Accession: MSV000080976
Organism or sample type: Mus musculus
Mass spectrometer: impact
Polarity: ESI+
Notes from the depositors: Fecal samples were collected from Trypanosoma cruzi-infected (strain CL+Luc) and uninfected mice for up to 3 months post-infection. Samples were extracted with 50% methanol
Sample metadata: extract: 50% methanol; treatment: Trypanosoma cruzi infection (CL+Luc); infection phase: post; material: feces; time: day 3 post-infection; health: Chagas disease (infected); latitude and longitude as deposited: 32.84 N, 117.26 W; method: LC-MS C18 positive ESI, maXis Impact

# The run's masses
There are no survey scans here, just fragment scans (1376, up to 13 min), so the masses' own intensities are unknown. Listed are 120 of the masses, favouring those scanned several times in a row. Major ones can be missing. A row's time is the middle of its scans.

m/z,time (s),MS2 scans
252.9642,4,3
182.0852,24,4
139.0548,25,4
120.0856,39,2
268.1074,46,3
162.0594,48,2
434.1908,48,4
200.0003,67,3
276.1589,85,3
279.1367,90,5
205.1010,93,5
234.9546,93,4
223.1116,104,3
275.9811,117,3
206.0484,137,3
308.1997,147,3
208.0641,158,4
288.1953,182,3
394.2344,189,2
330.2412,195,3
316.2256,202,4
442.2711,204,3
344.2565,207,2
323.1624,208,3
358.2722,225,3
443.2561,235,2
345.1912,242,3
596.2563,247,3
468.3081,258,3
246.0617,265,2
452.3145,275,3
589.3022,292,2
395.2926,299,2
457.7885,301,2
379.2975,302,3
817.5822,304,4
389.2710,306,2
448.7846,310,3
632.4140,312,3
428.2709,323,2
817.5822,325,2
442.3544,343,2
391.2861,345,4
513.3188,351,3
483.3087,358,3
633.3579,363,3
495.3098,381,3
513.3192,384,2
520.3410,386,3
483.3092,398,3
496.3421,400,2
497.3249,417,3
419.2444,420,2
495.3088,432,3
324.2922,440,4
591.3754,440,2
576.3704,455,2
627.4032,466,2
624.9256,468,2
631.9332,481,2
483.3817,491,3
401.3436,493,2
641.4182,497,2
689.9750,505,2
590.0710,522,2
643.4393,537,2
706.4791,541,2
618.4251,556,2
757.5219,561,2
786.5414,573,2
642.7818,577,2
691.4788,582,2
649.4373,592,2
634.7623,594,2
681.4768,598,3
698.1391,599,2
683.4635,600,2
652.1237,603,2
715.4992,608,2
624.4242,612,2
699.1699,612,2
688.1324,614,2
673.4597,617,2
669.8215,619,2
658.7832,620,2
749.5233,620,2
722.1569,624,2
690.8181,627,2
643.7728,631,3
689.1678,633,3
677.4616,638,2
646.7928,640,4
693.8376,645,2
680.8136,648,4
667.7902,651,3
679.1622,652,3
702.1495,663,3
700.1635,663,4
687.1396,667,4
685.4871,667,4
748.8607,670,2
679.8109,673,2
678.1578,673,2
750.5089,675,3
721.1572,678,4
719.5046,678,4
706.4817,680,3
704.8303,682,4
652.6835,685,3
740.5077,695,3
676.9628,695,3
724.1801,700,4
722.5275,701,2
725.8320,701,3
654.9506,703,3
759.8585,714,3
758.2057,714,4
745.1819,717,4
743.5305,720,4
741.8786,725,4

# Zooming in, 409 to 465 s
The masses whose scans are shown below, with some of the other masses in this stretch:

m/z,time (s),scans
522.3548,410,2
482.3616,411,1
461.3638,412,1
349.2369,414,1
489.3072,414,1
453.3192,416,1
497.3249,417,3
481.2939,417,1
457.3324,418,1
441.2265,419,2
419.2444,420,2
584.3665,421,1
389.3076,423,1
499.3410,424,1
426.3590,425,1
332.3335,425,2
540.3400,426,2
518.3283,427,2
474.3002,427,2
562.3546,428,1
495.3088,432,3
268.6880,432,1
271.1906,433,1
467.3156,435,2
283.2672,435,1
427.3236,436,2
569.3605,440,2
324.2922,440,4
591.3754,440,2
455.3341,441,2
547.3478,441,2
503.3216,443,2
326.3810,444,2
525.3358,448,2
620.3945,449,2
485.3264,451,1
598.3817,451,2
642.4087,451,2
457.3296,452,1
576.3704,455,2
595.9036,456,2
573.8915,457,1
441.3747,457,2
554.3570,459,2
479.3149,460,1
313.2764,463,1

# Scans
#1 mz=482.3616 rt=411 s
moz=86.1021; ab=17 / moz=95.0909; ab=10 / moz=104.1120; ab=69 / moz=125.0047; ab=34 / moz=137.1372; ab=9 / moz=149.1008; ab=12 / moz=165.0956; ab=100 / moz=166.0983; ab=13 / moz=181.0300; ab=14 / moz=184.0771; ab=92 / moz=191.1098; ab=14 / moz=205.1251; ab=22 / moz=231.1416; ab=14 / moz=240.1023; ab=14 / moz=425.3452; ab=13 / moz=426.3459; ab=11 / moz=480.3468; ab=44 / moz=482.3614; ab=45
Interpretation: Tentative composition C24H53NO6P+. This scan alone may not settle the call.

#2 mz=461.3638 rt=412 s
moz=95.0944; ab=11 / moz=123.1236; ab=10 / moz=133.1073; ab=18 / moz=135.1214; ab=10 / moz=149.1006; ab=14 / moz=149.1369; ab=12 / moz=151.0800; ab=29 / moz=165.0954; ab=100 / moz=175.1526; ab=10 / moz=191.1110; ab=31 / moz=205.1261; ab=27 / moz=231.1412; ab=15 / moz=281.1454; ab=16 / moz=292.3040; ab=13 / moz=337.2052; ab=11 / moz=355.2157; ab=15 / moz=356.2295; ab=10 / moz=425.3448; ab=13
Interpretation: Tentative composition C29H49O4+. Some main peaks are unassigned, so the spectrum may be mixed.

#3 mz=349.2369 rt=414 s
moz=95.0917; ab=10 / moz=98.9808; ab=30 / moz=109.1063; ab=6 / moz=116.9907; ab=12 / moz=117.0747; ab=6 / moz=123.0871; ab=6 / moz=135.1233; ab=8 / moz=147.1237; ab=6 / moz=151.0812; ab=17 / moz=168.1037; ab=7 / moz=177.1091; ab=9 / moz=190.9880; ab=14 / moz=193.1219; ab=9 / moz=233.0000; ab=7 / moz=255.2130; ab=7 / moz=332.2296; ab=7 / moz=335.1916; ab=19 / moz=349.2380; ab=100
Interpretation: Tentative composition C21H33O4+. This scan alone may not settle the call.

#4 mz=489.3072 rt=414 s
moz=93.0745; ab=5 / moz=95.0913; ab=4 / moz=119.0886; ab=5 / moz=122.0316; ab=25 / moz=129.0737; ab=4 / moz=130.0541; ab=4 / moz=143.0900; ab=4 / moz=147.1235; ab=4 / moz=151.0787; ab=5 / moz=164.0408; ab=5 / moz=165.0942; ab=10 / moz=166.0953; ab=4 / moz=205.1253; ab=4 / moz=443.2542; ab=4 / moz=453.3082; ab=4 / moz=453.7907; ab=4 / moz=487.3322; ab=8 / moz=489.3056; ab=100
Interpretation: Low-mass fragments fit 147.1235 C5H15N4O+. No confident formula. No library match.

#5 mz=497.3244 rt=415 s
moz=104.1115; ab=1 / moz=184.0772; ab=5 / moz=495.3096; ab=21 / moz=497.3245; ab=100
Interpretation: Tentative composition C29H46NaO5+. This scan alone may not settle the call.

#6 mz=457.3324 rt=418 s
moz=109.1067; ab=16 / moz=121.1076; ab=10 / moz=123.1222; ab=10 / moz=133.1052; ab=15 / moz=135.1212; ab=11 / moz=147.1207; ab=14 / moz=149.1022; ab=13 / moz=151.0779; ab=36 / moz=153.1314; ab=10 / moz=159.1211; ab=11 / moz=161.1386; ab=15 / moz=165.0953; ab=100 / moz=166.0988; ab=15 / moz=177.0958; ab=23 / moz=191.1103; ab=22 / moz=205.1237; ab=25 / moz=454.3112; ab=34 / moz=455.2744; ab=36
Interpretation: Tentative composition C29H45O4+. This scan alone may not settle the call. Some main peaks are unassigned, so the spectrum may be mixed.

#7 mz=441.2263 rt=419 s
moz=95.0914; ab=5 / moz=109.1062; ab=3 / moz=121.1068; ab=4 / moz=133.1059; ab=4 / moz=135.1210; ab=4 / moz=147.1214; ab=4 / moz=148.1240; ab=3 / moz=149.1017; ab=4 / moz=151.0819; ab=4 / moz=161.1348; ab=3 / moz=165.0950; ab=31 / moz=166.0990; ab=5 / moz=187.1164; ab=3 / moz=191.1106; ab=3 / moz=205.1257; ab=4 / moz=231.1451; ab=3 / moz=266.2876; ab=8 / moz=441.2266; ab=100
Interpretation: Composition C24H34NaO6+; not identified further. This scan alone may not settle the call.

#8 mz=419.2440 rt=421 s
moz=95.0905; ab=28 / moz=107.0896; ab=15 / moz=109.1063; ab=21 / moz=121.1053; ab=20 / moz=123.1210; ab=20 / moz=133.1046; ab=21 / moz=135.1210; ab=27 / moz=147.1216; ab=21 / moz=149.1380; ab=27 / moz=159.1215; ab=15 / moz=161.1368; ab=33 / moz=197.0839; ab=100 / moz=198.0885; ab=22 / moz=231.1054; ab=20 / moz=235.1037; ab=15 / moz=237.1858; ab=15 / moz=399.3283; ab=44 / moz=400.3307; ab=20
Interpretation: Tentative composition C24H35O6+. This scan alone may not settle the call. Some main peaks are unassigned, so the spectrum may be mixed.

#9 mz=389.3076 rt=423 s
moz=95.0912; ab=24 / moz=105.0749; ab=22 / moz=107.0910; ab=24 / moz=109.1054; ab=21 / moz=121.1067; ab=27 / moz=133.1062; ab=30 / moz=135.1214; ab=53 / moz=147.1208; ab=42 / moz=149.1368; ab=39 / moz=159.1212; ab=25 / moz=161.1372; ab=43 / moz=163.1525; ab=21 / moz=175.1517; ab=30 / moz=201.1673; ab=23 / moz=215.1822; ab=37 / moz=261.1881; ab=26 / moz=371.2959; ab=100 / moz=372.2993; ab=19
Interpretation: Tentative composition C25H41O3+. This scan alone may not settle the call. Some main peaks are unassigned, so the spectrum may be mixed.

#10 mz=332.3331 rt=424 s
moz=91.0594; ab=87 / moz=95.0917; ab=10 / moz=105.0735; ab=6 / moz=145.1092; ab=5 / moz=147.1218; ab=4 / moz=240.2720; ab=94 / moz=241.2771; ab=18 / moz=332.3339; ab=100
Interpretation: Composition C23H42N+; not identified further. This scan alone may not settle the call.

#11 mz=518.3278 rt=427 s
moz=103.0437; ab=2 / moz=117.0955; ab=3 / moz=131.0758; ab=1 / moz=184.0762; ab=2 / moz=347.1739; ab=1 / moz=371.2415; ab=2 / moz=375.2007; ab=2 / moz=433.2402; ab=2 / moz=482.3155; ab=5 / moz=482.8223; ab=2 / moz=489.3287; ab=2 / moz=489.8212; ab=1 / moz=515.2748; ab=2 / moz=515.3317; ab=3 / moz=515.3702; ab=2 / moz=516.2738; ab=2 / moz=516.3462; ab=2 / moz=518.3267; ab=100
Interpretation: Tentative composition C26H49NO7P+. This scan alone may not settle the call.

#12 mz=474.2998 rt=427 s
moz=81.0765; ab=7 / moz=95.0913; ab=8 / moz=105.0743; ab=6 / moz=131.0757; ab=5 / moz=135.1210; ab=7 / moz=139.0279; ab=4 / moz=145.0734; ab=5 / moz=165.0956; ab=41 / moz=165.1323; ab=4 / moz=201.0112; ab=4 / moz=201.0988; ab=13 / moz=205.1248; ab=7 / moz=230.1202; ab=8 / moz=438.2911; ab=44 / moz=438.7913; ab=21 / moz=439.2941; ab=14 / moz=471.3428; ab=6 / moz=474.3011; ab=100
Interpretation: No confident formula. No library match.

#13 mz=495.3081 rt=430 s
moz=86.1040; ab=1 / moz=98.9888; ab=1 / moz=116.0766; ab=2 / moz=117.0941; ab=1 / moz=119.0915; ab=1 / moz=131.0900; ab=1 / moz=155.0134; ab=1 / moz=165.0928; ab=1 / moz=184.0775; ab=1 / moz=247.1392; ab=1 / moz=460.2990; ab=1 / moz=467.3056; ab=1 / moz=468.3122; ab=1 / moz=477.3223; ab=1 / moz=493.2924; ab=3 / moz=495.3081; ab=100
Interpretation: Tentative composition C26H43N2O7+. This scan alone may not settle the call.

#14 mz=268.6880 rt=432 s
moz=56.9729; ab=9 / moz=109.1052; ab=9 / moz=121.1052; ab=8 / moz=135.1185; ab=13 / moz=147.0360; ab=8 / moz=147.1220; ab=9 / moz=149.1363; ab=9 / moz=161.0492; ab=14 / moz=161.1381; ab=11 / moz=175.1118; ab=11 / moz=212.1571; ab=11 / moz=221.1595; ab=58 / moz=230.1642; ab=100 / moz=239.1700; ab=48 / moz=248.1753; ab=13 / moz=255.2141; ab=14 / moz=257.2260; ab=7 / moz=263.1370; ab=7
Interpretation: No confident formula. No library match.

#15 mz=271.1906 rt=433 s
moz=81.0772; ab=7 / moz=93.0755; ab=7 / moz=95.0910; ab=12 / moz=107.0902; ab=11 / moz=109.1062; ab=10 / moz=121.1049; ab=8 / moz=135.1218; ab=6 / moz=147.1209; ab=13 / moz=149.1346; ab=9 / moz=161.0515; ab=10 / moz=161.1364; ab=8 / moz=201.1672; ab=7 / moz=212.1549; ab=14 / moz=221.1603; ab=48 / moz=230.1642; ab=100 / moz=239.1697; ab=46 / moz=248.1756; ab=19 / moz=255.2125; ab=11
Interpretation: Low-mass fragments fit 149.1346 C11H17+. No confident formula. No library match.

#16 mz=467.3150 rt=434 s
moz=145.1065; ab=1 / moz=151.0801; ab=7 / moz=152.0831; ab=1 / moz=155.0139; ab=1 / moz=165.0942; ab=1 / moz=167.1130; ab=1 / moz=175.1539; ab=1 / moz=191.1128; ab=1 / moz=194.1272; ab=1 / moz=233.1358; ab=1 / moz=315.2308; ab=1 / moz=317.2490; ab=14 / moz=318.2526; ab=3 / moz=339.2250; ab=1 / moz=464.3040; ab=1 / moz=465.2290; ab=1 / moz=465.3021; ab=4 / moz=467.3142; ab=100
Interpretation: Tentative composition C28H44NaO4+. This scan alone may not settle the call. (p = 0.80).
Annotated peaks: 233.1358 C18H17+; 467.3142 C28H44NaO4+ (precursor)

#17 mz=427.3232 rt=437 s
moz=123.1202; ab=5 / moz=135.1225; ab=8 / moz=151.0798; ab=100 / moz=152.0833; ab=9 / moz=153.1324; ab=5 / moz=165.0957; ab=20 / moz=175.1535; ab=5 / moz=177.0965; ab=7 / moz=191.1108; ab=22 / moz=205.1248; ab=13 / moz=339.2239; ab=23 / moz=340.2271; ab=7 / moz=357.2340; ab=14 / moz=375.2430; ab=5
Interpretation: Tentative composition C28H43O3+. Some main peaks are unassigned, so the spectrum may be mixed.

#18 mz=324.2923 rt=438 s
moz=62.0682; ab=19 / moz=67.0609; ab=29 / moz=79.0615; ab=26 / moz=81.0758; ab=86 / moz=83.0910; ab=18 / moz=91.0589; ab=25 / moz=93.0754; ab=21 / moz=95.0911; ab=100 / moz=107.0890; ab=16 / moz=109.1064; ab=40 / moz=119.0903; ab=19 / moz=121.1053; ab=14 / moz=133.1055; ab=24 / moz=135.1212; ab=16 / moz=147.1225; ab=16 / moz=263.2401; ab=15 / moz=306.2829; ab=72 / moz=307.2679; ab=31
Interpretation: Precursor loses NH3 to 307.2679, H2O to 306.2829. No confident formula. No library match.

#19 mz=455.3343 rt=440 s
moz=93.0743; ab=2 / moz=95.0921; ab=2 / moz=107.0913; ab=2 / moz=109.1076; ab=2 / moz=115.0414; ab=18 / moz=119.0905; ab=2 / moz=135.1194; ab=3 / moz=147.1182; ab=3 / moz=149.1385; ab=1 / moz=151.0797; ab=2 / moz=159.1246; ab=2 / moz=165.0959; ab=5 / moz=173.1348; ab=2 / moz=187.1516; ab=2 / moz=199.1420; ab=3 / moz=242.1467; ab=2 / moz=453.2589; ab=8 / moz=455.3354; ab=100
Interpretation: Tentative composition C24H48NaO6+.

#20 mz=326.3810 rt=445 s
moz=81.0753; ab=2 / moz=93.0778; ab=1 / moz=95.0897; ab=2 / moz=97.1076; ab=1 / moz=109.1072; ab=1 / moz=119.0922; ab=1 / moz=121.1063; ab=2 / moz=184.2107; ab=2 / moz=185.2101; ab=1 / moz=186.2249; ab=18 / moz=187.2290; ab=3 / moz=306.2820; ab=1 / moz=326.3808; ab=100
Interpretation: Tentative composition C22H48N+.

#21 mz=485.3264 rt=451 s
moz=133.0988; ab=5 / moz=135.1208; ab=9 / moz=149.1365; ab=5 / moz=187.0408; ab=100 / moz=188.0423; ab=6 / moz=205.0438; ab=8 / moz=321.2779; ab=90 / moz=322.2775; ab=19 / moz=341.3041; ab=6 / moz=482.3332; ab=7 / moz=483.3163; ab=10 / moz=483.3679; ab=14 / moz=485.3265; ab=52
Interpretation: Tentative composition C28H46NaO5+. (p = 0.63).
Annotated peaks: 187.0408 C11H7O3+; 341.3041 C21H41O3+; 485.3265 C28H46NaO5+ (precursor)

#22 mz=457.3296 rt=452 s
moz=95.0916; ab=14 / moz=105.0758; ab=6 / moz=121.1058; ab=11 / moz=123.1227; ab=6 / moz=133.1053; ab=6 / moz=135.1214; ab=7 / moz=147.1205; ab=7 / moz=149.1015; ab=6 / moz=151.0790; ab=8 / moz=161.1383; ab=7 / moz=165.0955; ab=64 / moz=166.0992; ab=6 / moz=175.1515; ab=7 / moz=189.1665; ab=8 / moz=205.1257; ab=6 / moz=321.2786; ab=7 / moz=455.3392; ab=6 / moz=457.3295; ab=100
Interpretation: Tentative composition C29H45O4+. This scan alone may not settle the call.

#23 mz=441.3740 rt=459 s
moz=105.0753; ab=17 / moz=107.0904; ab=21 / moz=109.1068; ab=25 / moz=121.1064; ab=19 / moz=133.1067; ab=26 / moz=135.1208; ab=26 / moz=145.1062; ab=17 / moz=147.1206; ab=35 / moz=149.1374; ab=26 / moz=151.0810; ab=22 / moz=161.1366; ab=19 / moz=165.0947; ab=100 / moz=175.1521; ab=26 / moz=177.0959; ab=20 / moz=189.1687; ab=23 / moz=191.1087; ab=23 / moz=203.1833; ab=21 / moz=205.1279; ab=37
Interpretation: Tentative composition C30H49O2+. Some main peaks are unassigned, so the spectrum may be mixed.

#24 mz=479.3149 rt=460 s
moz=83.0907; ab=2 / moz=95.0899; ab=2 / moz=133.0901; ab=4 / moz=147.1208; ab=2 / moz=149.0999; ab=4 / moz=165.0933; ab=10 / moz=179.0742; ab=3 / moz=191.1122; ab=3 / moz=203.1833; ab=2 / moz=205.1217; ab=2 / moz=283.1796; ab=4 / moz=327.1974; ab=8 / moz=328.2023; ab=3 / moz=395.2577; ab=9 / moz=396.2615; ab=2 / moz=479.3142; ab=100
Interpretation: Ion C29H44NaO4+, likely [M+Na]+ of C29H44O4; structure open. (p = 0.73).
Annotated peaks: 165.0933 C10H13O2+; 479.3142 C29H44NaO4+ (precursor)
Candidates for C29H44O4 [M+Na]+, with the chance of each: 8% CC(C)=CC(O)C(O)C(C)=CCCC(C)=CCCC1(C)CCc2c(C)c(O)c(C)c(C)c2O1 (in silico); 4% CC(=CCCC(C)=CCCC1(C)CCc2c(C)c(O)c(C)c(C)c2O1)CCC=C(CO)CO; 88% none of these

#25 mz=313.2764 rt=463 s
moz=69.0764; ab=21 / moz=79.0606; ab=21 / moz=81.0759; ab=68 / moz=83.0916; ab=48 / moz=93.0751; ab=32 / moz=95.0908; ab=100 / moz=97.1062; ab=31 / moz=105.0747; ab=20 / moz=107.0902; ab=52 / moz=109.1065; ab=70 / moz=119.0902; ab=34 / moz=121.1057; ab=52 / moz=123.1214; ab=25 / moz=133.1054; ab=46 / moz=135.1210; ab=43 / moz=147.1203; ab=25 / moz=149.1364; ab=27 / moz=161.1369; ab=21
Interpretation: Tentative composition C19H37O3+. Some main peaks are unassigned, so the spectrum may be mixed.

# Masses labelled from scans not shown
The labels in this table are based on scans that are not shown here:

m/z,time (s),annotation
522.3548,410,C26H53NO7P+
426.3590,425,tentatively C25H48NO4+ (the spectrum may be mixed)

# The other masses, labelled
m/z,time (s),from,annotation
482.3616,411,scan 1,tentatively C24H53NO6P+
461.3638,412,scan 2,tentatively C29H49O4+ (the spectrum may be mixed)
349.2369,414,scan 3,tentatively C21H33O4+
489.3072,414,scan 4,unknown
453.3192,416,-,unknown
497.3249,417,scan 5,tentatively C29H46NaO5+
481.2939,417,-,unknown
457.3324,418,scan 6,tentatively C29H45O4+ (the spectrum may be mixed)
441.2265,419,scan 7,probably C24H34NaO6+
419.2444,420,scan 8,tentatively C24H35O6+ (the spectrum may be mixed)
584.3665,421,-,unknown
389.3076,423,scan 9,tentatively C25H41O3+ (the spectrum may be mixed)
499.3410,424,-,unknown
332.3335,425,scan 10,probably C23H42N+
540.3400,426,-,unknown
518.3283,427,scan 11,tentatively C26H49NO7P+
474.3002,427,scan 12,unknown
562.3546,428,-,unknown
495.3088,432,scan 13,tentatively C26H43N2O7+
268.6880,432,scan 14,unknown
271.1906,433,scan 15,unknown
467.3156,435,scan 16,tentatively C28H44NaO4+
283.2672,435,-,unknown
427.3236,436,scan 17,tentatively C28H43O3+ (the spectrum may be mixed)
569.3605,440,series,"likely a PEG-type polymer or detergent, one of a series 44.026 Da apart in neutral mass"
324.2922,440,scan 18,unknown
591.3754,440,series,"likely a PEG-type polymer or detergent, one of a series 44.026 Da apart in neutral mass"
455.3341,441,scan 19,tentatively C24H48NaO6+
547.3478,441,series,"likely a PEG-type polymer or detergent, one of a series 44.026 Da apart in neutral mass"
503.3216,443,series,"likely a PEG-type polymer or detergent, one of a series 44.026 Da apart in neutral mass"
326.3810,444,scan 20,tentatively C22H48N+
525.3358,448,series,"likely a PEG-type polymer or detergent, one of a series 44.026 Da apart in neutral mass"
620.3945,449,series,"likely a PEG-type polymer or detergent, one of a series 44.026 Da apart in neutral mass"
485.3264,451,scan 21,tentatively C28H46NaO5+
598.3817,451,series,"likely a PEG-type polymer or detergent, one of a series 44.026 Da apart in neutral mass"
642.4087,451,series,"likely a PEG-type polymer or detergent, one of a series 44.026 Da apart in neutral mass"
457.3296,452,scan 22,tentatively C29H45O4+
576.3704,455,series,"likely a PEG-type polymer or detergent, one of a series 44.026 Da apart in neutral mass"
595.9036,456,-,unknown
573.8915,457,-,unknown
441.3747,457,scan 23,tentatively C30H49O2+ (the spectrum may be mixed)
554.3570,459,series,"likely a PEG-type polymer or detergent, one of a series 44.026 Da apart in neutral mass"
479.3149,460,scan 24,probably C29H44O4 [M+Na]+
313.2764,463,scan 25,tentatively C19H37O3+ (the spectrum may be mixed)